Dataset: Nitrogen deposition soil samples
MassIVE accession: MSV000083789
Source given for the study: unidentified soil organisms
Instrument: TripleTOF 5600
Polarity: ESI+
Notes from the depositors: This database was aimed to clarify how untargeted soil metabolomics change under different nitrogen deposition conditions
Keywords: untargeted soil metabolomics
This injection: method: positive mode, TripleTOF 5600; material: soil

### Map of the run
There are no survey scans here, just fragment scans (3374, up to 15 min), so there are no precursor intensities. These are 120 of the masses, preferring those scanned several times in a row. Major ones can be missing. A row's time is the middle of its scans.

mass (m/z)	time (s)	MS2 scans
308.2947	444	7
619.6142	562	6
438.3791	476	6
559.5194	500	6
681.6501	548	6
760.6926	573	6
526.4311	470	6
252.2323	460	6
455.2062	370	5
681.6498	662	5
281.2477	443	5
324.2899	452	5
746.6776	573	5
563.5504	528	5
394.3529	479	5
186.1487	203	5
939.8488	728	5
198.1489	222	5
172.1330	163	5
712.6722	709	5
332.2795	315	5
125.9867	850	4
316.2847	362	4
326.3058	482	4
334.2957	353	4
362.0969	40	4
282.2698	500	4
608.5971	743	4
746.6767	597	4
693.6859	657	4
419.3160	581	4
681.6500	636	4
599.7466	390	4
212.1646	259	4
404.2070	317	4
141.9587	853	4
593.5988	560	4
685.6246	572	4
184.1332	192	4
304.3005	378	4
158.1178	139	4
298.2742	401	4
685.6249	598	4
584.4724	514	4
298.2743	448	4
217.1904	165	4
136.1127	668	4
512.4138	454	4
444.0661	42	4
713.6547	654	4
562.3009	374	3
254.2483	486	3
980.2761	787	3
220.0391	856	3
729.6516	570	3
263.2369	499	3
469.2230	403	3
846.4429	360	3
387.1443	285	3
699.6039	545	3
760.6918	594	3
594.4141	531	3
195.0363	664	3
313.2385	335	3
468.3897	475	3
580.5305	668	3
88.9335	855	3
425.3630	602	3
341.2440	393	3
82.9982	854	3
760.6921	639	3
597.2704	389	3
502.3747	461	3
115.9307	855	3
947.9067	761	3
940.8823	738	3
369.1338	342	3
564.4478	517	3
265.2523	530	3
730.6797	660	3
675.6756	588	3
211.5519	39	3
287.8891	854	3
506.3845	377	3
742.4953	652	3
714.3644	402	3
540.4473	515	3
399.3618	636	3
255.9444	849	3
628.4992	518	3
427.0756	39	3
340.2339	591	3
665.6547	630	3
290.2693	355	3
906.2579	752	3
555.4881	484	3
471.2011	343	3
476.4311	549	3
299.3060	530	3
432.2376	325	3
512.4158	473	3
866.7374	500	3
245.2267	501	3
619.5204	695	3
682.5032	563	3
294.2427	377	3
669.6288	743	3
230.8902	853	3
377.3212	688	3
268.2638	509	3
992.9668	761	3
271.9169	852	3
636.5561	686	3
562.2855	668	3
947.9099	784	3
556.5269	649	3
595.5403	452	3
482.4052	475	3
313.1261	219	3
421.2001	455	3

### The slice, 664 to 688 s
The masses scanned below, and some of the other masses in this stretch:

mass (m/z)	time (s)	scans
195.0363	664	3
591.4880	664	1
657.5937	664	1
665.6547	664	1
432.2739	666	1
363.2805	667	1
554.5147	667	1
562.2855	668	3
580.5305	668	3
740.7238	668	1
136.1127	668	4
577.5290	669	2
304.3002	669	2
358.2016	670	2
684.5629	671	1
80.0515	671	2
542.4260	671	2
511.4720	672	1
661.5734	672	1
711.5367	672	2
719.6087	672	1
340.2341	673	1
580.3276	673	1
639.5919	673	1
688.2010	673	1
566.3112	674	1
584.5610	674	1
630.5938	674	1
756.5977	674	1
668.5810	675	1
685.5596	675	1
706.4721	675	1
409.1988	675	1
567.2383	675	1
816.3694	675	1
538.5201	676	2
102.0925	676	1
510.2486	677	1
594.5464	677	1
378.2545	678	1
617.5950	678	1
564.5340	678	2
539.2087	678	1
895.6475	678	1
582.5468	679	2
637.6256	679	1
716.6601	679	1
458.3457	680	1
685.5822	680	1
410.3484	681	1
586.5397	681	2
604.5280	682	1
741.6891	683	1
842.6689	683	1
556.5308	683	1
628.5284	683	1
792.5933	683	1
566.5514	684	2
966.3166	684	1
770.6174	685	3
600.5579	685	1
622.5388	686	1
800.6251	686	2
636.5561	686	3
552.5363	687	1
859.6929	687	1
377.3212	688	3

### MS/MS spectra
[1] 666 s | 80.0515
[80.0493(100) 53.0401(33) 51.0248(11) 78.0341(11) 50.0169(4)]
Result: The ion is C5H6N+. Confidence 0.91. Class: Pyridines and derivatives.
Fragment ions: 53.0401 C4H5+ (loss of HCN); 80.0493 C5H6N+ precursor

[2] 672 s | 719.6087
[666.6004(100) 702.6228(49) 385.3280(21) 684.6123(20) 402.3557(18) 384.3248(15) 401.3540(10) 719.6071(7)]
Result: The ion is C42H84KN2O4+. This ion alone may not settle the call.

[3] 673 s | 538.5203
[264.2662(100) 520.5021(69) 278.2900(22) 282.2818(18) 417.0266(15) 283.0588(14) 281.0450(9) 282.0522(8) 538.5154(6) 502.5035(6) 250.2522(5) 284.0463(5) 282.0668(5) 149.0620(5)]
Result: Cer 18:1;O2/16:0, C34H67NO3, [M+H]+; ceramide by its class-specific fragments.
Fragment ions: 250.2522 C17H32N+; 264.2662 C18H34N+; 282.2818 C18H36NO+; 502.5035 C34H64NO+ (loss of 2 H2O); 538.5154 C34H68NO3+ precursor

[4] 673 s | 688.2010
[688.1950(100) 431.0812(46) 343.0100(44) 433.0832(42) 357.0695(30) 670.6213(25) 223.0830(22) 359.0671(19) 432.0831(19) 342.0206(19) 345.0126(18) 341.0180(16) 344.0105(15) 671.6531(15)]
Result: Tentative formulas, best first: C36H34NO13+, score 0.12. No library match.

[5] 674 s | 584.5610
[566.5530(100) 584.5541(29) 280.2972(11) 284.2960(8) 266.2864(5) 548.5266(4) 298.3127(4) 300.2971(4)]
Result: Tentatively the lipid Cer 36:0;O3 (C36H73NO4, [M+H]+). Confidence 0.53.
Fragment ions: 266.2864 C18H36N+; 280.2972 C19H38N+; 284.2960 C18H38NO+; 298.3127 C19H40NO+; 566.5530 C36H72NO3+ (loss of H2O)

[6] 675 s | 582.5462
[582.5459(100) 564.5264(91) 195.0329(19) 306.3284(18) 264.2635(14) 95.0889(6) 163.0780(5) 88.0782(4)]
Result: Tentative composition C36H72NO4+.

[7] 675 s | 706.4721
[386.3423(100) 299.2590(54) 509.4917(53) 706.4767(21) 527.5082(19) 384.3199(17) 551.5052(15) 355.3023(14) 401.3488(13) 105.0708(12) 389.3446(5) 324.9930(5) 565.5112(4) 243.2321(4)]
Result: Small ions: 105.0708 C8H9+. Tentative formulas, best first: C36H68NO12+, score 0.26. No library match.

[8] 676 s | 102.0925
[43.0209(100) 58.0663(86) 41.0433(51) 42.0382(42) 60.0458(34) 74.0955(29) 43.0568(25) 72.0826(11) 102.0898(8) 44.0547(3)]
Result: The ion is C5H12NO+.

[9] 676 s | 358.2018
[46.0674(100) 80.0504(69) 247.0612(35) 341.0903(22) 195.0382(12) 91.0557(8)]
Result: Tentative composition C21H28NO4+. Some main peaks are unassigned, so the spectrum may be mixed.

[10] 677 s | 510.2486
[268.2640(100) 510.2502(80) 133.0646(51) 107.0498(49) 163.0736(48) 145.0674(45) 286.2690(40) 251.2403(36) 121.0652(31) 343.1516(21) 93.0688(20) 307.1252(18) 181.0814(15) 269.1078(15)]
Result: Tentative composition C29H36NO7+. A better scan would help confirm this.

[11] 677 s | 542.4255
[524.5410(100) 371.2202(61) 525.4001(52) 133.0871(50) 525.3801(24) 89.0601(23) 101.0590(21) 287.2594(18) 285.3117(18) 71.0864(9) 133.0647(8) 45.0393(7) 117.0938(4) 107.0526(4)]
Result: Neutral losses: NH3 to 525.4001. Small ions: 89.0601 C4H9O2+, 71.0864 C5H11+. Often a marker: 89.0601 (polyethylene glycol unit); isomers are possible. No confident formula. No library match.

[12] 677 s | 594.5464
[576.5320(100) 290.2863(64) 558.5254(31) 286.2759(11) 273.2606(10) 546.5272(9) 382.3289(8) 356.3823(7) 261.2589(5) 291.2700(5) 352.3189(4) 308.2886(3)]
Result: Probably Cer 37:2;O3, C37H71NO4, as [M+H]+. Confidence 0.88.
Fragment ions: 261.2589 C19H33+; 286.2759 C17H36NO2+; 290.2863 C20H36N+; 291.2700 C20H35O+; 382.3289 C23H44NO3+; 546.5272 C36H68NO2+ (loss of CH4O2); 558.5254 C37H68NO2+ (loss of 2 H2O); 576.5320 C37H70NO3+ (loss of H2O)

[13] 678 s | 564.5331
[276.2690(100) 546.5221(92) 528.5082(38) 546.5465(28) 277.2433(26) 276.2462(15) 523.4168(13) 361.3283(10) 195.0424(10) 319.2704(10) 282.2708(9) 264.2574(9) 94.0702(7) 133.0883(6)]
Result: Tentatively the lipid Cer 36:2;O2 (C36H69NO3, [M+H]+). Confidence 0.69.
Fragment ions: 276.2690 C19H34N+; 546.5221 C36H68NO2+ (loss of H2O)

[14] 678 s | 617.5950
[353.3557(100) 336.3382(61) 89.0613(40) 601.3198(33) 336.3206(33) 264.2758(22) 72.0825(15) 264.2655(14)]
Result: Small ions: 89.0613 C4H9O2+. Often a marker: 89.0613 (polyethylene glycol unit); isomers are possible. Tentative formulas, best first: C40H77N2O2+, score 0.15. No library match.

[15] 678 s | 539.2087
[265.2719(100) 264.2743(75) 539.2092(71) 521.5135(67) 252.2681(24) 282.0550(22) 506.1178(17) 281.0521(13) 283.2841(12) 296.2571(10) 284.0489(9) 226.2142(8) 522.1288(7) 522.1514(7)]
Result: Tentative composition C24H36NaO12+. This ion alone may not settle the call. Some main peaks are unassigned, so the spectrum may be mixed.

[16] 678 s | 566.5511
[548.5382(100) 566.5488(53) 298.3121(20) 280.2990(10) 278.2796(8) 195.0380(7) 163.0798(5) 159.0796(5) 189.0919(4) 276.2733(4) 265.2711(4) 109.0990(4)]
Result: Ion C36H72NO3+, likely [M+H]+ of C36H71NO3; structure open. Confidence 0.88.
Fragment ions: 280.2990 C19H38N+; 298.3121 C19H40NO+; 548.5382 C36H70NO2+ (loss of H2O); 566.5488 C36H72NO3+ precursor

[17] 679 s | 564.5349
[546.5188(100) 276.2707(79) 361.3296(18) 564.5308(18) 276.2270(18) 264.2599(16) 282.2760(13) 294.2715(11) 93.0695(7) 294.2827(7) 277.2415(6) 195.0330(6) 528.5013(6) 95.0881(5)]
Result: The ion is C36H70NO3+. A better scan would help confirm this.

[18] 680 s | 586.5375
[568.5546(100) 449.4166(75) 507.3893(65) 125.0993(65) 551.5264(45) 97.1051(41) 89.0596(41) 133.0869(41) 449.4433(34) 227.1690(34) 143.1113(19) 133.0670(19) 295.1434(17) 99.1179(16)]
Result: Tentative composition C35H72NO5+. A better scan would help confirm this.

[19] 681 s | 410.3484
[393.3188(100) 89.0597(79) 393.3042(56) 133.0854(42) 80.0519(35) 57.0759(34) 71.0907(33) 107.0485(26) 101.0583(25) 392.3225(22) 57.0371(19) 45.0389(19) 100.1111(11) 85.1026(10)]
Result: Small ions: 100.1111 C6H14N+, 89.0597 C4H9O2+, 85.1026 C6H13+. Often a marker: 89.0597 (polyethylene glycol unit); isomers are possible. No confident formula. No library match.

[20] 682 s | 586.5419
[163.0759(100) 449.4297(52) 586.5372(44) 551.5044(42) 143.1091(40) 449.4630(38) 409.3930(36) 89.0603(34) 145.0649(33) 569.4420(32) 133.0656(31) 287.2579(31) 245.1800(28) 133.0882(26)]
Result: Tentative composition C35H72NO5+. Confidence 0.75.
Fragment ions: 133.0656 C9H9O+; 145.0649 C10H9O+; 163.0759 C10H11O2+; 287.2579 C17H35O3+; 551.5044 C35H67O4+ (loss of H2O + NH3); 586.5372 C35H72NO5+ precursor

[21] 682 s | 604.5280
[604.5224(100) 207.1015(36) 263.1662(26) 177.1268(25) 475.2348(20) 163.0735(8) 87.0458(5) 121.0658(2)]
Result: The ion is C36H71NNaO4+. This ion alone may not settle the call.

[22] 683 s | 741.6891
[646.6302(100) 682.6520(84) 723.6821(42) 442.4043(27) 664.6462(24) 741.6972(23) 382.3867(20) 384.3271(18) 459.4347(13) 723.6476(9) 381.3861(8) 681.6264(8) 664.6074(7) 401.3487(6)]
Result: Tentative composition C48H89N2O3+. Confidence 0.53.
Fragment ions: 381.3861 C24H49N2O+; 384.3271 C26H42NO+; 442.4043 C30H52NO+; 459.4347 C30H55N2O+; 646.6302 C46H80N+; 664.6074 C45H78NO2+; 681.6264 C45H81N2O2+ (loss of C3H8O); 682.6520 C46H84NO2+ (loss of C2H5NO); 723.6821 C48H87N2O2+ (loss of H2O)

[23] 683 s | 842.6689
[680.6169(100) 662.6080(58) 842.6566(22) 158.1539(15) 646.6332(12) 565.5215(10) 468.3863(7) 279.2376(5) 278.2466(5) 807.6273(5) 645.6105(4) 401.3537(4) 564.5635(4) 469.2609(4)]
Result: Probably HexCer 42:2;O4, C48H91NO10, as [M+H]+. Confidence 0.74.
Fragment ions: 158.1539 C9H20NO+; 278.2466 C18H32NO+; 565.5215 C36H69O4+; 646.6332 C46H80N+; 662.6080 C42H80NO4+ (loss of C6H12O6); 680.6169 C42H82NO5+ (loss of C6H10O5); 807.6273 C48H87O9+ (loss of H2O + NH3)

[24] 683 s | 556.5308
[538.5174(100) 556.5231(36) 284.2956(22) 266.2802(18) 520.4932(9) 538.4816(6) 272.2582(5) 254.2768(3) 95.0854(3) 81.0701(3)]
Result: Probably Cer 34:0;O3, C34H69NO4, as [M+H]+. Confidence 0.86.
Fragment ions: 272.2582 C16H34NO2+; 284.2956 C18H38NO+; 538.5174 C34H68NO3+ (loss of H2O)

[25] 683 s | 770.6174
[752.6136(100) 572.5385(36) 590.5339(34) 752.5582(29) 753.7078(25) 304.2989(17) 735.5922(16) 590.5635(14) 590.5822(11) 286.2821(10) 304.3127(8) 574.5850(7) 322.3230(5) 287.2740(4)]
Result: Tentative composition C44H84NO9+.

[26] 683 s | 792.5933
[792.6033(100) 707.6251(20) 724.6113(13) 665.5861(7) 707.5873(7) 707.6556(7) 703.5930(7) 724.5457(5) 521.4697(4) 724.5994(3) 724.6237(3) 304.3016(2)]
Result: Tentatively the lipid HexCer 38:2;O3 (C44H83NO9, [M+Na]+). This ion alone may not settle the call. Confidence 0.66.
Fragment ions: 304.3016 C21H38N+; 521.4697 C35H62NaO+; 665.5861 C43H78NaO3+ (loss of CH5NO6); 703.5930 C44H79O6+; 707.5873 C43H79O7+ (loss of CH4NNaO2); 792.6033 C44H83NNaO9+ precursor

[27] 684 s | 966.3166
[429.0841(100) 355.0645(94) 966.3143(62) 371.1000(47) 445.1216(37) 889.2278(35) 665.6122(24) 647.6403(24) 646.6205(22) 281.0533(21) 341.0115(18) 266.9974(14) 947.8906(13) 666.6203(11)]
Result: Reads as siloxane background ion. A better scan would help confirm this. Confidence 0.93.

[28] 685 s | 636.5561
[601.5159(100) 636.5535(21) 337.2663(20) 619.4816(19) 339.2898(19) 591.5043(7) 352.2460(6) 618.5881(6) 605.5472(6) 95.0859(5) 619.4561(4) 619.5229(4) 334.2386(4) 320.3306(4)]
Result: Tentative composition C39H74NO5+.
Fragment ions: 95.0859 C7H11+; 320.3306 C22H42N+; 334.2386 C20H32NO3+; 339.2898 C21H39O3+; 352.2460 C20H34NO4+; 591.5043 C37H67O5+ (loss of C2H7N); 601.5159 C39H69O4+ (loss of H2O + NH3); 636.5535 C39H74NO5+ precursor

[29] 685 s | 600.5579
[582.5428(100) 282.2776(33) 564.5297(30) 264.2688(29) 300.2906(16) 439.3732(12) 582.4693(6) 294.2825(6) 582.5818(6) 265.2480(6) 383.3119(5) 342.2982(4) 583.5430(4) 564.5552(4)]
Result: Ion C36H74NO5+, likely [M+H]+ of C36H73NO5; structure open. Confidence 0.98. Class: Sphingolipids.
Fragment ions: 264.2688 C18H34N+; 282.2776 C18H36NO+; 300.2906 C18H38NO2+; 342.2982 C20H40NO3+; 564.5297 C36H70NO3+ (loss of 2 H2O); 582.5428 C36H72NO4+ (loss of H2O)

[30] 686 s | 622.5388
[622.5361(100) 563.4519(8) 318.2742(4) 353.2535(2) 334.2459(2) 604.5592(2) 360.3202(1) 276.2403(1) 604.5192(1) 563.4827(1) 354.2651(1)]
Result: Elutes with scan 29, and together they fit one molecule, C36H73NO5, as [M+H]+ there and [M+Na]+ here. That would make the ion C36H73NNaO5+.

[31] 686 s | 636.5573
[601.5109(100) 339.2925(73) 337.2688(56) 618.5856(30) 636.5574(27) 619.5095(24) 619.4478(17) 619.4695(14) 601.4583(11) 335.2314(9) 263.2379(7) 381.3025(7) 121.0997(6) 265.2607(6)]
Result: The ion is C39H74NO5+. A better scan would help confirm this.

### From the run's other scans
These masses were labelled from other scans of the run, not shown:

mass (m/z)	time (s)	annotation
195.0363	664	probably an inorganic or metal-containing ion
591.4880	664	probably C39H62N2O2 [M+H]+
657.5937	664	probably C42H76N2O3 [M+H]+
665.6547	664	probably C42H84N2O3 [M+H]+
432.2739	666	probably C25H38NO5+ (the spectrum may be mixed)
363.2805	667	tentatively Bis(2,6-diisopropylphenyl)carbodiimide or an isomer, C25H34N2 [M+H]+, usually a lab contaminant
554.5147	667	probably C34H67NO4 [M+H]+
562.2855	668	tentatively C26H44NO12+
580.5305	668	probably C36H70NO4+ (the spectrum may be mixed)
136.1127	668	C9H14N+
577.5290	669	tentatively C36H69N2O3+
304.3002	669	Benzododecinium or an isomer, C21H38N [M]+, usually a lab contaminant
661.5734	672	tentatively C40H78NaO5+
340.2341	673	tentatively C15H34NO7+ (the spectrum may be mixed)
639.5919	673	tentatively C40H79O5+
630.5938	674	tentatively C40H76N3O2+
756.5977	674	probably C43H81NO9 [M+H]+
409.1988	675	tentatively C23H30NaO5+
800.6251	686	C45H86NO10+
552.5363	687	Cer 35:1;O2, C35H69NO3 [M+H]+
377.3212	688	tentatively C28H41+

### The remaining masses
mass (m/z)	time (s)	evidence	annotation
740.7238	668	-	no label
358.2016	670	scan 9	tentatively C21H28NO4+ (the spectrum may be mixed)
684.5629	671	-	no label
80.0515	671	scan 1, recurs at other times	C5H6N+ (perhaps background, or a peak's tail)
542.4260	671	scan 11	no label
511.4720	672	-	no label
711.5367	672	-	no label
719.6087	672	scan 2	probably C42H84KN2O4+
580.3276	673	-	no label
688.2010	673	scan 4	no label
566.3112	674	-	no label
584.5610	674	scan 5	tentatively Cer 36:0;O3, C36H73NO4 [M+H]+
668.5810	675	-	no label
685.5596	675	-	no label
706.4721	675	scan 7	no label
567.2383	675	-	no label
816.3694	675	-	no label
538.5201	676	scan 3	Cer 18:1;O2/16:0, C34H67NO3 [M+H]+
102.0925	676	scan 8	probably C5H12NO+
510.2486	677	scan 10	tentatively C29H36NO7+
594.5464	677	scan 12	likely Cer 37:2;O3, C37H71NO4 [M+H]+
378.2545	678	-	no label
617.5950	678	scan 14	no label
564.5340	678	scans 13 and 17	tentatively Cer 36:2;O2, C36H69NO3 [M+H]+
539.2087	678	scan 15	tentatively C24H36NaO12+ (the spectrum may be mixed)
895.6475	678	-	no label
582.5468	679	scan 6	tentatively C36H72NO4+
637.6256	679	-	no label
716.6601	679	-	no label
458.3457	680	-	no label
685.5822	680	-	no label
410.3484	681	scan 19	no label
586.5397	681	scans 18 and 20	tentatively C35H72NO5+
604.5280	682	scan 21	probably C36H71NNaO4+
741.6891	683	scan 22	tentatively C48H89N2O3+
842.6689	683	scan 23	likely HexCer 42:2;O4, C48H91NO10 [M+H]+
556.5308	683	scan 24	likely Cer 34:0;O3, C34H69NO4 [M+H]+
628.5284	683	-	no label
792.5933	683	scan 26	tentatively HexCer 38:2;O3, C44H83NO9 [M+Na]+
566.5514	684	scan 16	probably C36H71NO3 [M+H]+
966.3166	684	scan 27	probably a siloxane background ion
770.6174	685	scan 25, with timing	probably [M+H]+ of the molecule that gives 792.5933 (tentatively HexCer 38:2;O3)
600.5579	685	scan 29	probably C36H73NO5 [M+H]+
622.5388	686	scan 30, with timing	probably [M+Na]+ of the molecule that gives 600.5579 (C36H73NO5)
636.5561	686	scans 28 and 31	tentatively C39H74NO5+
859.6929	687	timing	probably [M+NH4]+ of the molecule that gives 842.6689 (likely HexCer 42:2;O4)

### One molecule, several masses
- At 683 s, 2 masses probably come from one molecule, likely HexCer 42:2;O4 (C48H91NO10): 842.6689 [M+H]+ and 859.6929 [M+NH4]+.
- At 683 s, 2 masses probably come from one molecule, tentatively HexCer 38:2;O3 (C44H83NO9): 792.5933 [M+Na]+ and 770.6174 [M+H]+.
- At 685 s, 2 masses probably come from one molecule, C36H73NO5: 600.5579 [M+H]+ and 622.5388 [M+Na]+.